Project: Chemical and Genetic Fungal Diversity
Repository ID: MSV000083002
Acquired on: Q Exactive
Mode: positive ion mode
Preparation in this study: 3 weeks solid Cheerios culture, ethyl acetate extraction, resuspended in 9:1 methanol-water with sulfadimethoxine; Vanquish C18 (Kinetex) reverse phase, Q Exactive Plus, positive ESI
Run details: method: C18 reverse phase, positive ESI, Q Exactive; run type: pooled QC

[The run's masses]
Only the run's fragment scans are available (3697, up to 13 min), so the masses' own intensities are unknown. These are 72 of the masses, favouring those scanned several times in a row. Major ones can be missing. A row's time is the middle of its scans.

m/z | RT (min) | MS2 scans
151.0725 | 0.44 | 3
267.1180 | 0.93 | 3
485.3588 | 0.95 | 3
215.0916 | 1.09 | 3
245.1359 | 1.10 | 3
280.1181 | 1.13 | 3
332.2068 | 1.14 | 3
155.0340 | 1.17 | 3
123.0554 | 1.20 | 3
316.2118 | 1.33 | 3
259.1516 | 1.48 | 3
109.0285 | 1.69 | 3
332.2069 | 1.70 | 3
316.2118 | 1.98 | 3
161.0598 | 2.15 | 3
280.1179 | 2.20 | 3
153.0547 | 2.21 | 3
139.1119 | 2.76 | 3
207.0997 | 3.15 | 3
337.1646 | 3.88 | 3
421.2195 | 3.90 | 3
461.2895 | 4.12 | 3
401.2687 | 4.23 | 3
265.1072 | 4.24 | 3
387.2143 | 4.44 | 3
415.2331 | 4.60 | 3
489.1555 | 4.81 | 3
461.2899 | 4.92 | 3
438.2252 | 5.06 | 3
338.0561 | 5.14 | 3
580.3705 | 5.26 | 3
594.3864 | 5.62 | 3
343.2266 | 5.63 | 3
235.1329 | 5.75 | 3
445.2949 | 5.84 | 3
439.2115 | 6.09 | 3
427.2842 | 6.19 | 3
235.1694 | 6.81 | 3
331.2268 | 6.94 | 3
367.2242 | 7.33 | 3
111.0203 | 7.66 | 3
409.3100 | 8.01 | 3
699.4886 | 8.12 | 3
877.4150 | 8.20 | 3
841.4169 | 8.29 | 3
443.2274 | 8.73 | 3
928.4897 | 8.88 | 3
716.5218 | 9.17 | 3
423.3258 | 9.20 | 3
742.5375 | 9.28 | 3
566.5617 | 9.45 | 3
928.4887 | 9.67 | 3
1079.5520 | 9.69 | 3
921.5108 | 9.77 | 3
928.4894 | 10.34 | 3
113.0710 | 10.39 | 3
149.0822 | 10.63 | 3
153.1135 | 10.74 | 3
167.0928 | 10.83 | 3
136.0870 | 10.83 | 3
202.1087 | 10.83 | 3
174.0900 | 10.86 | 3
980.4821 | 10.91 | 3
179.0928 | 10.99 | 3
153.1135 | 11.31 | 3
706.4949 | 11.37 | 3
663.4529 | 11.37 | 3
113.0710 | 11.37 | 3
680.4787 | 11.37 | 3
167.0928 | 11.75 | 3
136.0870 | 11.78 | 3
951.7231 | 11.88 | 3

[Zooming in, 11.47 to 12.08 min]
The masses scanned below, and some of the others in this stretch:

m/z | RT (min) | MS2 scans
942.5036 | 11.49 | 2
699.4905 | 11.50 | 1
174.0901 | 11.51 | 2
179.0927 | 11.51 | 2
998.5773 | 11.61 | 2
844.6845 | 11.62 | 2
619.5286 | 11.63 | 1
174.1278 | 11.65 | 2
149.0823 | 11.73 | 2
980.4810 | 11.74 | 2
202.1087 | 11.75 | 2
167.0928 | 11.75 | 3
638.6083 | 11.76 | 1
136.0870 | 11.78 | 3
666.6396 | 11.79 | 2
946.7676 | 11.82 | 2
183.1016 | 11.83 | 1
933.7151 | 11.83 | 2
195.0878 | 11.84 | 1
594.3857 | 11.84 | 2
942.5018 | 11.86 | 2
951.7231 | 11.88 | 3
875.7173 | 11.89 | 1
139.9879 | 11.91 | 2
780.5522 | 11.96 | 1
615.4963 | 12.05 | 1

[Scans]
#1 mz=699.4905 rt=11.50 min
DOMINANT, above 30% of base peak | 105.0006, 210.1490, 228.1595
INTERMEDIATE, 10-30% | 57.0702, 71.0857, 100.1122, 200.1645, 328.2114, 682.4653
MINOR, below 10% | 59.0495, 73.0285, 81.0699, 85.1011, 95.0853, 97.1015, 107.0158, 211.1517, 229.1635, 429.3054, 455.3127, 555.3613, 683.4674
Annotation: [M+NH4]+ of C36H63N3O9; a weak lead is Enniatin A, CCC(C)C1C(=O)OC(C(C)C)C(=O)N(C)C(C(C)CC)C(=O)OC(C(C)C)C(=O)N(C)C(C(C)CC)C(=O)OC(C(C)C)C(=O)N1C or something close to it.
Annotated peaks: 57.0702: C4H9+ | 59.0495: C3H7O+ | 71.0857: C5H11+ | 85.1011: C6H13+ | 100.1122: C6H14N+ | 200.1645: C11H22NO2+ | 210.1490: C12H20NO2+ | 228.1595: C12H22NO3+ | 328.2114: C17H30NO5+ | 682.4653: C36H64N3O9+ (NH3 lost)

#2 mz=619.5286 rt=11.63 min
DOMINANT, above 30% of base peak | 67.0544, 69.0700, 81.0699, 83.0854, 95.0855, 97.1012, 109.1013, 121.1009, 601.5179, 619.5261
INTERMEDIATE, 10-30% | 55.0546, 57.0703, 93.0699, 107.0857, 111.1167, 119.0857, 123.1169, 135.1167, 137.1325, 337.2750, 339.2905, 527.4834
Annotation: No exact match. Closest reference: DG 36:2 ([M+H]+ 621.5453), shifted by -2.0157 (-H2). (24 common, 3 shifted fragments) That gives C39H70O5 ([M+H]+). Most simply two fewer hydrogens (one more ring or double bond), position undetermined. The link is tentative.
Annotated peaks: 55.0546: C4H7+ | 57.0703: C4H9+ | 67.0544: C5H7+ | 69.0700: C5H9+ | 81.0699: C6H9+ | 83.0854: C6H11+ | 93.0699: C7H9+ | 95.0855: C7H11+ | 97.1012: C7H13+ | 107.0857: C8H11+ | 109.1013: C8H13+ | 111.1167: C8H15+ | 119.0857: C9H11+ | 121.1009: C9H13+ | 123.1169: C9H15+ | 135.1167: C10H15+ | 137.1325: C10H17+ | 619.5261: precursor

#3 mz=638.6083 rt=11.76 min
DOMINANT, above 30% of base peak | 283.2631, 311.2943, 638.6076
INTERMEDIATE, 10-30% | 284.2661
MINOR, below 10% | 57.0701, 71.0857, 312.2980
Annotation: The ion is C40H80NO4+.
Annotated peaks: 283.2631: C18H35O2+ | 311.2943: C20H39O2+ | 638.6076: precursor

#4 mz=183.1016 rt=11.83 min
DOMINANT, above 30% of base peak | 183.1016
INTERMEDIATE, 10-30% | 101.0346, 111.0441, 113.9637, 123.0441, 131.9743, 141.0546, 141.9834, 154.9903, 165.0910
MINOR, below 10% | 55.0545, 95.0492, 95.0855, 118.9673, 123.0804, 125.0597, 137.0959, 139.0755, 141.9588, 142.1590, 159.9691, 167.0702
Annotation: Ion C10H15O3+, likely [M+H]+ of C10H14O3; structure open.
Annotated peaks: 55.0545: C4H7+ | 95.0492: C6H7O+ (C4H8O2 lost) | 95.0855: C7H11+ (C3H4O3 lost) | 111.0441: C6H7O2+ (C4H8O lost) | 123.0441: C7H7O2+ (C3H8O lost) | 123.0804: C8H11O+ (C2H4O2 lost) | 125.0597: C7H9O2+ (C3H6O lost) | 137.0959: C9H13O+ (CH2O2 lost) | 139.0755: C8H11O2+ (C2H4O lost) | 141.0546: C7H9O3+ (C3H6 lost) | 165.0910: C10H13O2+ (H2O lost) | 167.0702: C9H11O3+ (CH4 lost) | 183.1016: precursor

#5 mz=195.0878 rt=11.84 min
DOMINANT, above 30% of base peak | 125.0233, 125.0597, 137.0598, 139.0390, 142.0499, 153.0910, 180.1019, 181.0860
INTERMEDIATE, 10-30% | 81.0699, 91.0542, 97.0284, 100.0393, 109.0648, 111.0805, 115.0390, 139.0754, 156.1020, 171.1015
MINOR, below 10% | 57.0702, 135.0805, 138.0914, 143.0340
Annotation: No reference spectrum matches. No confident formula. Fragments with one fitting formula: 156.1020 C8H14NO2+, 142.0499 C6H8NO3+, 139.0390 C7H7O3+, 138.0914 C8H12NO+, 135.0805 C9H11O+, 125.0597 C7H9O2+, 125.0233 C6H5O3+, 100.0393 C4H6NO2+, 91.0542 C7H7+, 57.0702 C4H9+.

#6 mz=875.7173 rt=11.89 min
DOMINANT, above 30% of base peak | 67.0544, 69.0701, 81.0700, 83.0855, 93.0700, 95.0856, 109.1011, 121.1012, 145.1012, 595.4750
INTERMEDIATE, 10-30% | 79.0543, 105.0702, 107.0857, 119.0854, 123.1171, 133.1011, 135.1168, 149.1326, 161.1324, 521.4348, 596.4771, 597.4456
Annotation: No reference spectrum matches. No confident formula. Fragments with one fitting formula: 161.1324 C12H17+, 149.1326 C11H17+, 145.1012 C11H13+, 135.1168 C10H15+, 133.1011 C10H13+, 123.1171 C9H15+, 121.1012 C9H13+, 119.0854 C9H11+, 109.1011 C8H13+, 107.0857 C8H11+, 105.0702 C8H9+, 95.0856 C7H11+, 93.0700 C7H9+, 83.0855 C6H11+, 81.0700 C6H9+, 79.0543 C6H7+, 69.0701 C5H9+, 67.0544 C5H7+.

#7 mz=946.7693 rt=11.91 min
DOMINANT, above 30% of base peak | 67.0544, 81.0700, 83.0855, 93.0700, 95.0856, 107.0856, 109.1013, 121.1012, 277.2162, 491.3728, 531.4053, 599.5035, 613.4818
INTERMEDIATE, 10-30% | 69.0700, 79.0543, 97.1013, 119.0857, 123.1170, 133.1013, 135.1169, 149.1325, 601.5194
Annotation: Ion formula probably C57H104NO9+.
Annotated peaks: 67.0544: C5H7+ | 69.0700: C5H9+ | 79.0543: C6H7+ | 81.0700: C6H9+ | 83.0855: C6H11+ | 93.0700: C7H9+ | 95.0856: C7H11+ | 97.1013: C7H13+ | 107.0856: C8H11+ | 109.1013: C8H13+ | 119.0857: C9H11+ | 121.1012: C9H13+ | 123.1170: C9H15+ | 133.1013: C10H13+ | 135.1169: C10H15+ | 149.1325: C11H17+ | 277.2162: C18H29O2+ | 491.3728: C30H51O5+ | 531.4053: C33H55O5+ | 599.5035: C39H67O4+ | 601.5194: C39H69O4+ | 613.4818: C39H65O5+

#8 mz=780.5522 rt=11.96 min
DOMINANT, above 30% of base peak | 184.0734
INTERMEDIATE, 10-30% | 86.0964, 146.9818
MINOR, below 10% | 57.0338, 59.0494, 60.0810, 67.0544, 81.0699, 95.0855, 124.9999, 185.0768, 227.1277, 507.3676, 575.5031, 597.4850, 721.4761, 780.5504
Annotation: The ion is C44H79NO8P+. Class: Glycerophospholipids.
Annotated peaks: 59.0494: C3H7O+ | 86.0964: C5H12N+ | 124.9999: C2H6O4P+ | 184.0734: C5H15NO4P+ | 597.4850: C32H70O7P+ | 780.5504: precursor

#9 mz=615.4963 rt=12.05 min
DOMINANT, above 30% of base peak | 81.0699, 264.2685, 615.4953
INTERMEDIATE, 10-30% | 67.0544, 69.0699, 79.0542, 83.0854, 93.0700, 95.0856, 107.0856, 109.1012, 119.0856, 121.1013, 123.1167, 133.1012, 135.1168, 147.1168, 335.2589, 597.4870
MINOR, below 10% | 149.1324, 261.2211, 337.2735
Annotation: The ion is C39H67O5+. This scan alone may not settle the call.
Annotated peaks: 67.0544: C5H7+ | 69.0699: C5H9+ | 79.0542: C6H7+ | 81.0699: C6H9+ | 83.0854: C6H11+ | 93.0700: C7H9+ | 95.0856: C7H11+ | 107.0856: C8H11+ | 109.1012: C8H13+ | 119.0856: C9H11+ | 121.1013: C9H13+ | 123.1167: C9H15+ | 133.1012: C10H13+ | 135.1168: C10H15+ | 147.1168: C11H15+ | 149.1324: C11H17+ | 261.2211: C18H29O+ | 335.2589: C21H35O3+ | 337.2735: C21H37O3+ | 597.4870: C39H65O4+ (H2O lost) | 615.4953: precursor

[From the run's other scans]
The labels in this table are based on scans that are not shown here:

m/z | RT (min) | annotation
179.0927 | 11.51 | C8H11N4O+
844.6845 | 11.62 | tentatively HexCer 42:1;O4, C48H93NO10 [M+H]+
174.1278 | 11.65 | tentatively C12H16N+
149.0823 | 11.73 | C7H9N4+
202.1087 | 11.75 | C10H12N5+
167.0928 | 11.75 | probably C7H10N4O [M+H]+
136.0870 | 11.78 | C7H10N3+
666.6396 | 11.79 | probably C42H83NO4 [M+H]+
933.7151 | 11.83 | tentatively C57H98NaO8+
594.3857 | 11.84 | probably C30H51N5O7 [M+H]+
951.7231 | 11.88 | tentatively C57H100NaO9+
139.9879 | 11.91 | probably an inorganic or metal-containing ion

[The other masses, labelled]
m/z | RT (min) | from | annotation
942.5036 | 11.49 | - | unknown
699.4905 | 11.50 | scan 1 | tentatively Enniatin A or an isomer, C36H63N3O9 [M+NH4]+
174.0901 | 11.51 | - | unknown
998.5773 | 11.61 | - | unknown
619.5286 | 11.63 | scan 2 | probably C39H70O5 [M+H]+
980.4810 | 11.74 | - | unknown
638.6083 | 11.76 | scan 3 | C40H80NO4+
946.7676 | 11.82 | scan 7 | tentatively C57H104NO9+
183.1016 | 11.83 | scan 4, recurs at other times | probably C10H14O3 [M+H]+ (perhaps background, or a peak's tail)
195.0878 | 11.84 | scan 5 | unknown
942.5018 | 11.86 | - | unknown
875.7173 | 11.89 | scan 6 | unknown
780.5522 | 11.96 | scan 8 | C44H79NO8P+
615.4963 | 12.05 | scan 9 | probably C39H67O5+